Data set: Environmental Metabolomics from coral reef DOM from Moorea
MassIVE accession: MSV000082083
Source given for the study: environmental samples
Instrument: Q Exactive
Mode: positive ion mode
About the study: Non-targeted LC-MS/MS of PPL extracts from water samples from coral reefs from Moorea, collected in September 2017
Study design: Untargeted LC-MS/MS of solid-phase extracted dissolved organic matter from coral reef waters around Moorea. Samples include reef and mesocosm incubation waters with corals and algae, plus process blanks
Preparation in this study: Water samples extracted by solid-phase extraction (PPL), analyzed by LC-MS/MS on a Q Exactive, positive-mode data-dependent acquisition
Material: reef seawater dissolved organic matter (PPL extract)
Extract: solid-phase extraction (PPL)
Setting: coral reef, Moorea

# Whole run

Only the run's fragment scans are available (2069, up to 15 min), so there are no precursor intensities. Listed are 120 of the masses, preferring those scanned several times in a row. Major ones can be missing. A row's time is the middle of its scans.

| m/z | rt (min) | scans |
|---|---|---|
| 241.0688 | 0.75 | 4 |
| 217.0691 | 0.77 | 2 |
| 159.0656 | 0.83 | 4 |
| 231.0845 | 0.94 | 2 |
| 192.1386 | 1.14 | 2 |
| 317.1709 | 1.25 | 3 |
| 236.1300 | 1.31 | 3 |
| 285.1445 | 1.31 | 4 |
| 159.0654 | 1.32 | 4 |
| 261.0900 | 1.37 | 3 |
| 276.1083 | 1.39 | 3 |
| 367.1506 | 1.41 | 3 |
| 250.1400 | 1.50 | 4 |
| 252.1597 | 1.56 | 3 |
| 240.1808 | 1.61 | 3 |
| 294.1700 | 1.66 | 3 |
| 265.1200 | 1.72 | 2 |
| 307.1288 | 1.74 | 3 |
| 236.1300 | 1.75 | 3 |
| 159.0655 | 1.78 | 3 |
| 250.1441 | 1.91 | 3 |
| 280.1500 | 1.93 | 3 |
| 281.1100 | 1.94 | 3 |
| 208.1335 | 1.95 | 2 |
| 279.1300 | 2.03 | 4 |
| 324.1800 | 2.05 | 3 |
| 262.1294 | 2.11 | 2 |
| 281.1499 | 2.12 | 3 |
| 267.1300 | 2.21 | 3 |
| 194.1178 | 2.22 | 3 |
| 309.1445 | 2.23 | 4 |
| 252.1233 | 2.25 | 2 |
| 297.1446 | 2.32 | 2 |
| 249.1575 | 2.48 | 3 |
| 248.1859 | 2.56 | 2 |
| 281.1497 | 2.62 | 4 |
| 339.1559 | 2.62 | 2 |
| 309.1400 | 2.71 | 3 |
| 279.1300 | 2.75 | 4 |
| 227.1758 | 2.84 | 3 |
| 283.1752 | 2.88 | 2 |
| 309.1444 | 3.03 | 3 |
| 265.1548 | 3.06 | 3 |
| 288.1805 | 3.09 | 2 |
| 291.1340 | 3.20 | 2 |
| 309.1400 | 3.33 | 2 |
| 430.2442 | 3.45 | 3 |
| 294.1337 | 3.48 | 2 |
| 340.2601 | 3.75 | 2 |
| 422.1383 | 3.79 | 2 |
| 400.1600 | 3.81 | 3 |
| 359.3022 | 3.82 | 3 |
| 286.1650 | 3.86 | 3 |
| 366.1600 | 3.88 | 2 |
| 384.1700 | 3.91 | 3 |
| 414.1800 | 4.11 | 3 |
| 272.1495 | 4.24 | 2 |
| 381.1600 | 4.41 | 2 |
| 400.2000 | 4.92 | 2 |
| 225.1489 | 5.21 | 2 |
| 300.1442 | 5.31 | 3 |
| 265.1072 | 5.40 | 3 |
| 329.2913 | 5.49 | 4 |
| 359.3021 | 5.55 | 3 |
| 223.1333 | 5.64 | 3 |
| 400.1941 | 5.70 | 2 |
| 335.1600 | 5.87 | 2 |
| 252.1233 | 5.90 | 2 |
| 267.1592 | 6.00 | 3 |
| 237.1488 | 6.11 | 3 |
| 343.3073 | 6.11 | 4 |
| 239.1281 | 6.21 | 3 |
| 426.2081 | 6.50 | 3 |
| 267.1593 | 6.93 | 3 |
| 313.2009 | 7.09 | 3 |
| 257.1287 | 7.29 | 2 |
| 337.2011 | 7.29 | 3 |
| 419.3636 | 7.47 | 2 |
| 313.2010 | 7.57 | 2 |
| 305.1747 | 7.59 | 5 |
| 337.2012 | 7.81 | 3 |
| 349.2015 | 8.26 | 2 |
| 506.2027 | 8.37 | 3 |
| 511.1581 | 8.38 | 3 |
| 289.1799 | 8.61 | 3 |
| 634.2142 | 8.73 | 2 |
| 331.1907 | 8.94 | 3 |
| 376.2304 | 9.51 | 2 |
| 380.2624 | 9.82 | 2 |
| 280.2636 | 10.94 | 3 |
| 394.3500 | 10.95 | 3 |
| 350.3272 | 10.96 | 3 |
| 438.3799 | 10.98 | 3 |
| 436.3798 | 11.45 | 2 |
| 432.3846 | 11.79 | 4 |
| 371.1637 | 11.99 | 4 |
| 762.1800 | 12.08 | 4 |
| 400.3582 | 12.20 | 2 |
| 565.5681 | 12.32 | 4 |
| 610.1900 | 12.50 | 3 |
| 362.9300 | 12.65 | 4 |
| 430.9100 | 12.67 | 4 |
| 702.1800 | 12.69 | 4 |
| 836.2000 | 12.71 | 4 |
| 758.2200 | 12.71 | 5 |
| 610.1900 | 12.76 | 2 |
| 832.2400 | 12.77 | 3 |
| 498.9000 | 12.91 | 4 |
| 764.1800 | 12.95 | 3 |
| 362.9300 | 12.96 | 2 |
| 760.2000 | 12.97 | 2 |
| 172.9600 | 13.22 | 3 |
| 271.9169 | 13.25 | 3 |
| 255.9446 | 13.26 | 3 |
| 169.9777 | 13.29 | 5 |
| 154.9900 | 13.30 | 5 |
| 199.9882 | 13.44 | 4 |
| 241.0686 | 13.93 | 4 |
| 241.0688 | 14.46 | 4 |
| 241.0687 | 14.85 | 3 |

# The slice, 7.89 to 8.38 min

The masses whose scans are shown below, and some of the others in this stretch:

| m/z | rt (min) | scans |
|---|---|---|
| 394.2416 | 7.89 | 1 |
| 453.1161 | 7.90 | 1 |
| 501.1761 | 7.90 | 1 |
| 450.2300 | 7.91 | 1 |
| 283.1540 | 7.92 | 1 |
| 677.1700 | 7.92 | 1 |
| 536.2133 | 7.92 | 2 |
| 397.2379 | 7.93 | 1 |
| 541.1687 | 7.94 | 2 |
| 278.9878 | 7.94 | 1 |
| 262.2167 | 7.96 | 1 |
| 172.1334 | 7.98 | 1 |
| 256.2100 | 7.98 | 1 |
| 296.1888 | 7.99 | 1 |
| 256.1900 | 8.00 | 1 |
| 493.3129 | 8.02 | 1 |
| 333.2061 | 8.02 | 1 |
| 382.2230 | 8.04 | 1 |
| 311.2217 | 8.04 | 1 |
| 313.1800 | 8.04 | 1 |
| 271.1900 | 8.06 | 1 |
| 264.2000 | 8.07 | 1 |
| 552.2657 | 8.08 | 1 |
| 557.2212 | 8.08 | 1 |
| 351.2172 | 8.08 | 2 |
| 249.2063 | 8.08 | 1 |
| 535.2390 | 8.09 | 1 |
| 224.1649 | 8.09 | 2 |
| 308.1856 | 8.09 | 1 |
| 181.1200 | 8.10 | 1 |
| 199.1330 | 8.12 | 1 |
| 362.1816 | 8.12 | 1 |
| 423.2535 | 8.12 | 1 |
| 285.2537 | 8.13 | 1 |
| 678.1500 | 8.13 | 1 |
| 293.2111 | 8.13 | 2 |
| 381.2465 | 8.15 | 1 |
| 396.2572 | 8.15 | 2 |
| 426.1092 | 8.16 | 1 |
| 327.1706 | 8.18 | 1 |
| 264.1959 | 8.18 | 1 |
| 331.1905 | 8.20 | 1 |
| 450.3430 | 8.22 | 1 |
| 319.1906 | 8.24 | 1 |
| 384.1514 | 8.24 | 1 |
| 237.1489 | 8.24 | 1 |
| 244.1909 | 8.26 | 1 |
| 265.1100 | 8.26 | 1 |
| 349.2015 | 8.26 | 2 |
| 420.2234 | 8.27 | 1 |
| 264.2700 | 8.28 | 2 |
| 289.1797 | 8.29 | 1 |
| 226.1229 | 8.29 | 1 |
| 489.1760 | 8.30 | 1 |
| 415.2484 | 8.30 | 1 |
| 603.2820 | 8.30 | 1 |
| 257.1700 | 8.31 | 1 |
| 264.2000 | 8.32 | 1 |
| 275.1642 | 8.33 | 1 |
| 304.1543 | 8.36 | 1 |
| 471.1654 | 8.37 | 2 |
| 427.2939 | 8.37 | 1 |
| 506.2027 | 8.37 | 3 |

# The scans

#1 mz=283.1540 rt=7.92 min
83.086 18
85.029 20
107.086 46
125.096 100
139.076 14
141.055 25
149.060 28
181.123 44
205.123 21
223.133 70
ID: C15H23O5+; most likely C15H22O5 as [M+H]+. No structure assigned.
Annotated peaks: 223.133: C13H19O3+ (loss of C2H4O2) | 205.123: C13H17O2+ (loss of C2H6O3) | 181.123: C11H17O2+ | 149.060: C9H9O2+ | 141.055: C7H9O3+ | 139.076: C8H11O2+ | 125.096: C8H13O+ | 107.086: C8H11+ | 85.029: C4H5O2+ | 83.086: C6H11+

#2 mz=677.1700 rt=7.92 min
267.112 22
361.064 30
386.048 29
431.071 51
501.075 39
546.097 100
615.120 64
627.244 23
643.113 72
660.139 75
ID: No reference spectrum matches. No confident formula.

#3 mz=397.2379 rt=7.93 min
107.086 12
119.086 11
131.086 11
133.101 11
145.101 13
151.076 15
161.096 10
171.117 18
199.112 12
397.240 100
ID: Ion formula C25H33O4+; adduct and structure open. Class: Prenol lipids.
Annotated peaks: 397.240: precursor | 199.112: C14H15O+ | 171.117: C13H15+ | 161.096: C11H13O+ | 151.076: C9H11O2+ | 145.101: C11H13+ | 133.101: C10H13+ | 131.086: C10H11+ | 119.086: C9H11+ | 107.086: C8H11+

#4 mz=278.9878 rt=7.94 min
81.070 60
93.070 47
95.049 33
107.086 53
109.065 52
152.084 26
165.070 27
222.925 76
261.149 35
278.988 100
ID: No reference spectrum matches. No confident formula. Losses from the precursor: C4H8 to 222.925.

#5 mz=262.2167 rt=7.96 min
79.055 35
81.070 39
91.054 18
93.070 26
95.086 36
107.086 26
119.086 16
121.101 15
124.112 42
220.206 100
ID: Ion formula C17H28NO+; adduct and structure open.
Annotated peaks: 220.206: C15H26N+ (loss of C2H2O) | 124.112: C8H14N+ | 121.101: C9H13+ | 119.086: C9H11+ | 107.086: C8H11+ | 95.086: C7H11+ | 93.070: C7H9+ | 91.054: C7H7+ | 81.070: C6H9+ | 79.055: C6H7+

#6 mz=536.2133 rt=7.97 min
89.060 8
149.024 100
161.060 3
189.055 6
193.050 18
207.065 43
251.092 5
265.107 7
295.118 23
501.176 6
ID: C26H34NO11+; most likely C26H30O11 as [M+NH4]+. No structure assigned.
Annotated peaks: 501.176: C26H29O10+ (loss of H2O + NH3) | 295.118: C15H19O6+ | 265.107: C14H17O5+ | 251.092: C13H15O5+ | 207.065: C11H11O4+ | 193.050: C10H9O4+ | 189.055: C11H9O3+ | 149.024: C8H5O3+ | 89.060: C4H9O2+

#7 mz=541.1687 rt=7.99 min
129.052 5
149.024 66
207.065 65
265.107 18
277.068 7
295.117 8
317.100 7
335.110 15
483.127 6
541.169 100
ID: Comes out with scan 6, and together they fit one molecule, C26H30O11, as [M+NH4]+ there and [M+Na]+ here. That would make the ion C26H30NaO11+.
Annotated peaks: 541.169: precursor | 483.127: C23H24NaO10+ (loss of C3H6O) | 335.110: C15H20NaO7+ | 317.100: C15H18NaO6+ | 295.117: C15H19O6+ | 277.068: C12H14NaO6+ | 265.107: C14H17O5+ | 207.065: C11H11O4+ | 149.024: C8H5O3+ | 129.052: C4H10NaO3+

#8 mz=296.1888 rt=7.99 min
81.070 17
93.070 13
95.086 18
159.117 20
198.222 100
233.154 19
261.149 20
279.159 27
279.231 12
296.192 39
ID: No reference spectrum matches. Candidate ion formulas, none certain: C13H30NO4S+ 0.46. Fragments with one fitting formula: 159.117 C12H15+, 95.086 C7H11+, 93.070 C7H9+, 81.070 C6H9+.

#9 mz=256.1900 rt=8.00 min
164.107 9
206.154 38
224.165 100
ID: C14H26NO3+; most likely C14H25NO3 as [M+H]+. No structure assigned.
Annotated peaks: 224.165: C13H22NO2+ (loss of CH4O) | 206.154: C13H20NO+

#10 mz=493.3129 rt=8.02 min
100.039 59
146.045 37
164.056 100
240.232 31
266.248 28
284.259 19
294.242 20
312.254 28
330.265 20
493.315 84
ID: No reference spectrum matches. No confident formula. Fragments with one fitting formula: 146.045 C5H8NO4+, 100.039 C4H6NO2+.

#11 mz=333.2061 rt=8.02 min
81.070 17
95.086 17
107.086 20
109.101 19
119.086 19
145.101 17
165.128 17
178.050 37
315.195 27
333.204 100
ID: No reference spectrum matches. No confident formula. Losses from the precursor: H2O to 315.195. Fragments with one fitting formula: 165.128 C11H17O+, 145.101 C11H13+, 119.086 C9H11+, 109.101 C8H13+, 107.086 C8H11+, 95.086 C7H11+, 81.070 C6H9+.

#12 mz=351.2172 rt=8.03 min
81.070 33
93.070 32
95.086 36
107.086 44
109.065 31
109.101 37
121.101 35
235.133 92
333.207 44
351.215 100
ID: Ion formula C20H31O5+; adduct and structure open.
Annotated peaks: 351.215: precursor | 333.207: C20H29O4+ (loss of H2O) | 235.133: C14H19O3+ | 121.101: C9H13+ | 109.101: C8H13+ | 109.065: C7H9O+ | 107.086: C8H11+ | 95.086: C7H11+ | 93.070: C7H9+ | 81.070: C6H9+

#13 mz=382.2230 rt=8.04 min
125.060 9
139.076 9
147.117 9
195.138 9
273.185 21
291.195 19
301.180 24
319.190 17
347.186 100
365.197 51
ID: C20H32NO6+; most likely C20H28O6 as [M+NH4]+. No structure assigned.
Annotated peaks: 365.197: C20H29O6+ (loss of NH3) | 347.186: C20H27O5+ (loss of H2O + NH3) | 319.190: C19H27O4+ (loss of CH5NO2) | 301.180: C19H25O3+ | 291.195: C18H27O3+ (loss of C2H5NO3) | 273.185: C18H25O2+ | 195.138: C12H19O2+ | 147.117: C11H15+ | 139.076: C8H11O2+ | 125.060: C7H9O2+

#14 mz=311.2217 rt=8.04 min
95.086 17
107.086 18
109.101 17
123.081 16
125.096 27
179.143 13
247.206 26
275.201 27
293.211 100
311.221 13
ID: Ion formula C18H31O4+; adduct and structure open.
Annotated peaks: 311.221: precursor | 293.211: C18H29O3+ (loss of H2O) | 275.201: C18H27O2+ (loss of 2 H2O) | 247.206: C17H27O+ (loss of CH2O2 + H2O) | 179.143: C12H19O+ | 125.096: C8H13O+ | 123.081: C8H11O+ | 109.101: C8H13+ | 107.086: C8H11+ | 95.086: C7H11+

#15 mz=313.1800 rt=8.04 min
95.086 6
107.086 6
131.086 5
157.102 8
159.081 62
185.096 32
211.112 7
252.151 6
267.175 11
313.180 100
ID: Ion formula C20H25O3+; adduct and structure open. Class: Prenol lipids.
Annotated peaks: 313.180: precursor | 267.175: C19H23O+ (loss of CH2O2) | 211.112: C15H15O+ | 185.096: C13H13O+ | 159.081: C11H11O+ | 157.102: C12H13+ | 131.086: C10H11+ | 107.086: C8H11+ | 95.086: C7H11+

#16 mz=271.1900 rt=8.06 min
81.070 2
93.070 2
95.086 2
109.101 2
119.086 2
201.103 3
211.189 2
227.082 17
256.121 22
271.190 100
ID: Best ion formula, uncertain: C15H27O4+. A better scan would help confirm this.

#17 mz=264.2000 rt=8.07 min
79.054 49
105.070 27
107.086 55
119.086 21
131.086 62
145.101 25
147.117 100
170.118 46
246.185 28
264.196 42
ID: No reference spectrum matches. No confident formula.

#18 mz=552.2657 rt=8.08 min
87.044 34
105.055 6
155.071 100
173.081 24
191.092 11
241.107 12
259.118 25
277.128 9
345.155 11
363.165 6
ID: [M+NH4]+ of C24H38O13, probably CC(O)CC(=O)OC(C)CC(=O)OC(C)CC(=O)OC(C)CC(=O)OC(C)CC(=O)OC(C)CC(=O)O.
Annotated peaks: 363.165: C16H27O9+ | 345.155: C16H25O8+ | 277.128: C12H21O7+ | 259.118: C12H19O6+ | 241.107: C12H17O5+ | 191.092: C8H15O5+ | 173.081: C8H13O4+ | 155.071: C8H11O3+ | 105.055: C4H9O3+ | 87.044: C4H7O2+
Candidates for C24H38O13 [M+NH4]+, with the chance of each: CC(O)CC(=O)OC(C)CC(=O)OC(C)CC(=O)OC(C)CC(=O)OC(C)CC(=O)OC(C)CC(=O)O: 0.76 | none of these: 0.24

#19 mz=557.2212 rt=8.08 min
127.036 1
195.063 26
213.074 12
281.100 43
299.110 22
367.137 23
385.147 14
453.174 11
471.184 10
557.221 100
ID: Elutes with scan 18, and the two masses fit one molecule, C24H38O13, as [M+NH4]+ there and [M+Na]+ here. [M+Na]+ of C24H38O13, probably CC(O)CC(=O)OC(C)CC(=O)OC(C)CC(=O)OC(C)CC(=O)OC(C)CC(=O)OC(C)CC(=O)O. Class: Carboxylic acids and derivatives.
Annotated peaks: 557.221: precursor | 471.184: C20H32NaO11+ (loss of C4H6O2) | 453.174: C20H30NaO10+ | 385.147: C16H26NaO9+ | 367.137: C16H24NaO8+ | 299.110: C12H20NaO7+ | 281.100: C12H18NaO6+ | 213.074: C8H14NaO5+ | 195.063: C8H12NaO4+
Candidates for C24H38O13 [M+Na]+, with the chance of each: CC(O)CC(=O)OC(C)CC(=O)OC(C)CC(=O)OC(C)CC(=O)OC(C)CC(=O)OC(C)CC(=O)O: 0.79 | none of these: 0.21

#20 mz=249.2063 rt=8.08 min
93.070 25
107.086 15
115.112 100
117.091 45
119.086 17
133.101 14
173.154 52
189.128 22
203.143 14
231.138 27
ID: C13H29O4+; most likely C13H28O4 as [M+H]+. No structure assigned. Class: Organooxygen compounds.
Annotated peaks: 173.154: C10H21O2+ (loss of C3H8O2) | 133.101: C10H13+ | 119.086: C9H11+ | 117.091: C6H13O2+ | 115.112: C7H15O+ | 107.086: C8H11+ | 93.070: C7H9+

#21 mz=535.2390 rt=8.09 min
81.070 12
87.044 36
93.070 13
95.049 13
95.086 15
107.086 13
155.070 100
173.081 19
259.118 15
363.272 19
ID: Elutes with scan 18, and the two masses fit one molecule, C24H38O13, as [M+NH4]+ there and [M+H]+ here. [M+H]+ of C24H38O13, probably CC(O)CC(=O)OC(C)CC(=O)OC(C)CC(=O)OC(C)CC(=O)OC(C)CC(=O)OC(C)CC(=O)O.
Annotated peaks: 259.118: C12H19O6+ | 173.081: C8H13O4+ | 155.070: C8H11O3+ | 107.086: C8H11+ | 95.086: C7H11+ | 95.049: C6H7O+ | 93.070: C7H9+ | 87.044: C4H7O2+ | 81.070: C6H9+
Candidates for C24H38O13 [M+H]+, with the chance of each: CC(O)CC(=O)OC(C)CC(=O)OC(C)CC(=O)OC(C)CC(=O)OC(C)CC(=O)OC(C)CC(=O)O: 0.70 | none of these: 0.30

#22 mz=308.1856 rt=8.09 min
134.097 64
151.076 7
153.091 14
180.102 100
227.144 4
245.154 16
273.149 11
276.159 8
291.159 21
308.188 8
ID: Best ion formula, uncertain: C17H26NO4+.
Annotated peaks: 308.188: precursor | 291.159: C17H23O4+ (loss of NH3) | 276.159: C16H22NO3+ (loss of CH4O) | 273.149: C17H21O3+ (loss of H2O + NH3) | 245.154: C16H21O2+ (loss of CH5NO2) | 180.102: C10H14NO2+ | 153.091: C9H13O2+ | 151.076: C9H11O2+ | 134.097: C9H12N+

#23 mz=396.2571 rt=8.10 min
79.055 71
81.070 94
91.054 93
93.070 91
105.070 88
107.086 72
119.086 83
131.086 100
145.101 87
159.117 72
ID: Best ion formula, uncertain: C22H38NO3S+.
Annotated peaks: 159.117: C12H15+ | 145.101: C11H13+ | 131.086: C10H11+ | 119.086: C9H11+ | 107.086: C8H11+ | 105.070: C8H9+ | 93.070: C7H9+ | 91.054: C7H7+ | 81.070: C6H9+ | 79.055: C6H7+

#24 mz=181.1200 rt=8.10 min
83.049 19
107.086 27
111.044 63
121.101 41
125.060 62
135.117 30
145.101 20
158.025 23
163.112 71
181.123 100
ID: Ion formula C11H17O2+; adduct and structure open.
Annotated peaks: 181.123: precursor | 163.112: C11H15O+ (loss of H2O) | 145.101: C11H13+ (loss of 2 H2O) | 135.117: C10H15+ (loss of CH2O2) | 125.060: C7H9O2+ (loss of C4H8) | 121.101: C9H13+ (loss of C2H4O2) | 111.044: C6H7O2+ (loss of C5H10) | 107.086: C8H11+ (loss of C3H6O2) | 83.049: C5H7O+ (loss of C6H10O)

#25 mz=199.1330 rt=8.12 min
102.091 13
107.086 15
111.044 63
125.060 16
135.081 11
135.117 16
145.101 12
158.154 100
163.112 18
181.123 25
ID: C11H19O3+; most likely C11H18O3 as [M+H]+. No structure assigned.
Annotated peaks: 181.123: C11H17O2+ (loss of H2O) | 163.112: C11H15O+ (loss of 2 H2O) | 145.101: C11H13+ (loss of 3 H2O) | 135.117: C10H15+ (loss of CH2O2 + H2O) | 135.081: C9H11O+ | 125.060: C7H9O2+ (loss of C4H10O) | 111.044: C6H7O2+ (loss of C5H12O) | 107.086: C8H11+ (loss of C3H8O3)

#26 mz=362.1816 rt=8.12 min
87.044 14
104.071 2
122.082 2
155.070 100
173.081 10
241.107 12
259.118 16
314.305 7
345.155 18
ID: Tentatively CC1CC(=O)OC(C)CC(=O)OC(C)CC(=O)OC(C)CC(=O)O1 (C16H24O8, [M+NH4]+).
Annotated peaks: 345.155: C16H25O8+ (loss of NH3) | 259.118: C12H19O6+ | 241.107: C12H17O5+ | 173.081: C8H13O4+ | 155.070: C8H11O3+ | 87.044: C4H7O2+
Candidates for C16H24O8 [M+NH4]+, with the chance of each: CC1CC(=O)OC(C)CC(=O)OC(C)CC(=O)OC(C)CC(=O)O1: 0.60 | none of these: 0.40

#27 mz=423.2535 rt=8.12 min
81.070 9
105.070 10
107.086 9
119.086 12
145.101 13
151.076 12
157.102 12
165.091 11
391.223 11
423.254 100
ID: Ion formula C27H35O4+; adduct and structure open.
Annotated peaks: 423.254: precursor | 165.091: C10H13O2+ | 157.102: C12H13+ | 151.076: C9H11O2+ | 145.101: C11H13+ | 119.086: C9H11+ | 107.086: C8H11+ | 105.070: C8H9+ | 81.070: C6H9+

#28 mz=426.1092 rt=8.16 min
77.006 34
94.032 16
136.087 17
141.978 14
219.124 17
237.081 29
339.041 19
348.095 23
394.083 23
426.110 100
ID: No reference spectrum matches. No confident formula. Losses from the precursor: CH4O to 394.083. Fragments with one fitting formula: 136.087 C7H10N3+.

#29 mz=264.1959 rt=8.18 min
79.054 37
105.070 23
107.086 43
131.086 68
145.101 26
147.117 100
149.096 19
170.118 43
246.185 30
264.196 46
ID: Ion formula C16H26NO2+; adduct and structure open.
Annotated peaks: 264.196: precursor | 246.185: C16H24NO+ (loss of H2O) | 170.118: C9H16NO2+ (loss of C7H10) | 149.096: C10H13O+ | 147.117: C11H15+ | 145.101: C11H13+ | 131.086: C10H11+ | 107.086: C8H11+ | 105.070: C8H9+ | 79.054: C6H7+

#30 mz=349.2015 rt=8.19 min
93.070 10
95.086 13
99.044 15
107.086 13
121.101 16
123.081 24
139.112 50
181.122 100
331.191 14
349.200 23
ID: Ion formula C20H29O5+; adduct and structure open.
Annotated peaks: 349.200: precursor | 331.191: C20H27O4+ (loss of H2O) | 181.122: C11H17O2+ | 139.112: C9H15O+ | 123.081: C8H11O+ | 121.101: C9H13+ | 107.086: C8H11+ | 99.044: C5H7O2+ | 95.086: C7H11+ | 93.070: C7H9+

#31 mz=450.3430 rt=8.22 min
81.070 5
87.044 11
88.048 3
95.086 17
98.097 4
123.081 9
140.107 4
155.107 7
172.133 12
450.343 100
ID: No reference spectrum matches. Candidate ion formulas, none certain: C23H48NO7+ 0.80. Assuming C23H48NO7+: fragment formulas: 172.133 C9H18NO2+, 155.107 C9H15O2+, 123.081 C8H11O+, 95.086 C7H11+, 87.044 C4H7O2+, 81.070 C6H9+.

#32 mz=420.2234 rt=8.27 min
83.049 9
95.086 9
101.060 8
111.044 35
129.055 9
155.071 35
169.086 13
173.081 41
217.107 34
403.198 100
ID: C19H34NO9+; most likely C19H30O9 as [M+NH4]+. No structure assigned.
Annotated peaks: 403.198: C19H31O9+ (loss of NH3) | 217.107: C10H17O5+ | 173.081: C8H13O4+ | 169.086: C9H13O3+ | 155.071: C8H11O3+ | 129.055: C6H9O3+ | 111.044: C6H7O2+ | 101.060: C5H9O2+ | 95.086: C7H11+ | 83.049: C5H7O+

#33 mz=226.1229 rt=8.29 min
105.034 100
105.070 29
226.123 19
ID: Ion formula C15H16NO+; adduct and structure open. Class: Benzene and substituted derivatives.
Annotated peaks: 226.123: precursor | 105.070: C8H9+ | 105.034: C7H5O+

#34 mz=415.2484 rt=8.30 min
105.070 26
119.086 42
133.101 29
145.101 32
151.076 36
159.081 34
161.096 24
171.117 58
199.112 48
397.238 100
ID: Ion formula C25H35O5+; adduct and structure open.
Annotated peaks: 397.238: C25H33O4+ (loss of H2O) | 199.112: C14H15O+ | 171.117: C13H15+ | 161.096: C11H13O+ | 159.081: C11H11O+ | 151.076: C9H11O2+ | 145.101: C11H13+ | 133.101: C10H13+ | 119.086: C9H11+ | 105.070: C8H9+

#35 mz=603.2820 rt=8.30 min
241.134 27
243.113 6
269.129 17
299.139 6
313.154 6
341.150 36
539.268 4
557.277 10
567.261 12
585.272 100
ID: C33H39N4O7+; most likely C33H38N4O7 as [M+H]+. No structure assigned.
Annotated peaks: 585.272: C33H37N4O6+ (loss of H2O) | 567.261: C33H35N4O5+ (loss of 2 H2O) | 557.277: C32H37N4O5+ (loss of CH2O2) | 341.150: C19H21N2O4+ | 313.154: C18H21N2O3+ | 299.139: C17H19N2O3+ | 269.129: C16H17N2O2+ | 243.113: C14H15N2O2+ | 241.134: C15H17N2O+

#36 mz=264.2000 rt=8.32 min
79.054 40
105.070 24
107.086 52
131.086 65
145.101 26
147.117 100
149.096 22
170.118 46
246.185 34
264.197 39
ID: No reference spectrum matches. No confident formula.

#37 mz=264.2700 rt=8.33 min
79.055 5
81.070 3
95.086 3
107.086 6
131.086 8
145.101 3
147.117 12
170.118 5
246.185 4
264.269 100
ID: Reads as siloxane background ion. A better scan would help confirm this.

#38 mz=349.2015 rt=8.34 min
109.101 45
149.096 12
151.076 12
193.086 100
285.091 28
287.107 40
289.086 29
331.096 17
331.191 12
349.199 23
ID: C20H29O5+; most likely C20H28O5 as [M+H]+. No structure assigned.
Annotated peaks: 349.199: precursor | 331.191: C20H27O4+ (loss of H2O) | 193.086: C11H13O3+ | 151.076: C9H11O2+ | 149.096: C10H13O+ | 109.101: C8H13+

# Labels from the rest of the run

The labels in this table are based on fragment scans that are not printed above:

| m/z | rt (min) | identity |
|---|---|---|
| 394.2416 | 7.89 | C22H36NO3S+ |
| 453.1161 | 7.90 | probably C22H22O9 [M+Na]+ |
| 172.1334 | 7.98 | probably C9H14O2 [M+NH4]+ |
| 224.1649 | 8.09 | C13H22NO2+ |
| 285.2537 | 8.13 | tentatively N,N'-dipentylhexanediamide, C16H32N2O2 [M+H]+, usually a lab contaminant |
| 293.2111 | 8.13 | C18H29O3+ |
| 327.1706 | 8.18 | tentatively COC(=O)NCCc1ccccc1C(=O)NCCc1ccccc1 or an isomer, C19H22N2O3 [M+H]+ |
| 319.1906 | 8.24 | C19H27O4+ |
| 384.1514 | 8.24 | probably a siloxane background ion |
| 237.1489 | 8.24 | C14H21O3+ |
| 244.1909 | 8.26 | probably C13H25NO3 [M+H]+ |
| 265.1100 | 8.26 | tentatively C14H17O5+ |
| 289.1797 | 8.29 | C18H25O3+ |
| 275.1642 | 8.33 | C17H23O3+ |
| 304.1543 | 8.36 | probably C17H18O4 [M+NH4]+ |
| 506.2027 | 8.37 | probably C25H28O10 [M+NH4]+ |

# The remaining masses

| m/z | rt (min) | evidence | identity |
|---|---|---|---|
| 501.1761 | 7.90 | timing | probably [M+H-H2O]+ of the molecule that gives 536.2133 (C26H30O11) |
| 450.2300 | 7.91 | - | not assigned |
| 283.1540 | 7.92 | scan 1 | probably C15H22O5 [M+H]+ |
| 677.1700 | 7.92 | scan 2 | not assigned |
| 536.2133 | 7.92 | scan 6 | probably C26H30O11 [M+NH4]+ |
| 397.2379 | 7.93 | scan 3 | C25H33O4+ |
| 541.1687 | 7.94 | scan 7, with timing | probably [M+Na]+ of the molecule that gives 536.2133 (C26H30O11) |
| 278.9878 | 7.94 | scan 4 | not assigned |
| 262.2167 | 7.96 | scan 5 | C17H28NO+ |
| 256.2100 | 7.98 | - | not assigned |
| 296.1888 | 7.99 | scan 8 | not assigned |
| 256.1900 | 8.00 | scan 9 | probably C14H25NO3 [M+H]+ |
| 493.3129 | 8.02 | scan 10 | not assigned |
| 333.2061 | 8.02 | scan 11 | not assigned |
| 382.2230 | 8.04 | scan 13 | probably C20H28O6 [M+NH4]+ |
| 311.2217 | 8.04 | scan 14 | C18H31O4+ |
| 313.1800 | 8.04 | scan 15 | C20H25O3+ |
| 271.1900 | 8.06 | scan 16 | tentatively C15H27O4+ |
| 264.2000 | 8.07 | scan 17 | not assigned |
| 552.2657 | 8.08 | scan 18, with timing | probably [M+NH4]+ of the molecule that gives 535.2390 (C24H38O13), usually a lab contaminant |
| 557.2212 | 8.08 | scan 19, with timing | probably [M+Na]+ of the molecule that gives 535.2390 (C24H38O13), usually a lab contaminant |
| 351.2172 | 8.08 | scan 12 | C20H31O5+ |
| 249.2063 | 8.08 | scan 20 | probably C13H28O4 [M+H]+ |
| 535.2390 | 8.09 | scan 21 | likely CC(O)CC(=O)OC(C)CC(=O)OC(C)CC(=O)OC(C)CC(=O)OC(C)CC(=O)OC(C)CC(=O)O, C24H38O13 [M+H]+, usually a lab contaminant |
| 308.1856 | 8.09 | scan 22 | tentatively C17H26NO4+ |
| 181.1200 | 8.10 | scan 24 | C11H17O2+ |
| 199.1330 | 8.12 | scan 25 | probably C11H18O3 [M+H]+ |
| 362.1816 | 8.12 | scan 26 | tentatively CC1CC(=O)OC(C)CC(=O)OC(C)CC(=O)OC(C)CC(=O)O1, C16H24O8 [M+NH4]+ |
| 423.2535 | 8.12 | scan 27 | C27H35O4+ |
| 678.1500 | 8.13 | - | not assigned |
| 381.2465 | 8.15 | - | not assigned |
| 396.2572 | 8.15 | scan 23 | tentatively C22H38NO3S+ |
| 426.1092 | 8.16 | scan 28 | not assigned |
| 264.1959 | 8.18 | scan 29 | C16H26NO2+ |
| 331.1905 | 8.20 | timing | probably [M+H-H2O]+ of the molecule that gives 349.2015 (C20H28O5) |
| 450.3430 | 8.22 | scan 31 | not assigned |
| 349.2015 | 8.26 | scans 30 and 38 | probably C20H28O5 [M+H]+ |
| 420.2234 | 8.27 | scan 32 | probably C19H30O9 [M+NH4]+ |
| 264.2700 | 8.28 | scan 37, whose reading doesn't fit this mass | not assigned |
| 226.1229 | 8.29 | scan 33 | C15H16NO+ |
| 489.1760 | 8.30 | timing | probably [M+H]+ of the molecule that gives 506.2027 (C25H28O10) |
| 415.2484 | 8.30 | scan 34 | C25H35O5+ |
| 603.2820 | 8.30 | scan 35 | probably C33H38N4O7 [M+H]+ |
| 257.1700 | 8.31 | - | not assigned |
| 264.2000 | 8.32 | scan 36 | not assigned |
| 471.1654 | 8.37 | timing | probably [M+H-H2O]+ of the molecule that gives 506.2027 (C25H28O10) |
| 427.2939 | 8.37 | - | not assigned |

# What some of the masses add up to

- At 7.92 min, 3 masses probably come from one molecule, C26H30O11: 536.2133 [M+NH4]+, 541.1687 [M+Na]+ and 501.1761 [M+H-H2O]+.
- At 8.09 min, 3 masses probably come from one molecule, likely CC(O)CC(=O)OC(C)CC(=O)OC(C)CC(=O)OC(C)CC(=O)OC(C)CC(=O)OC(C)CC(=O)O (C24H38O13), usually a lab contaminant: 535.2390 [M+H]+, 557.2212 [M+Na]+ and 552.2657 [M+NH4]+.
- At 8.26 min, 2 masses probably come from one molecule, C20H28O5: 349.2015 [M+H]+ and 331.1905 [M+H-H2O]+.
- At 8.37 min, 3 masses probably come from one molecule, C25H28O10: 506.2027 [M+NH4]+, 489.1760 [M+H]+ and 471.1654 [M+H-H2O]+.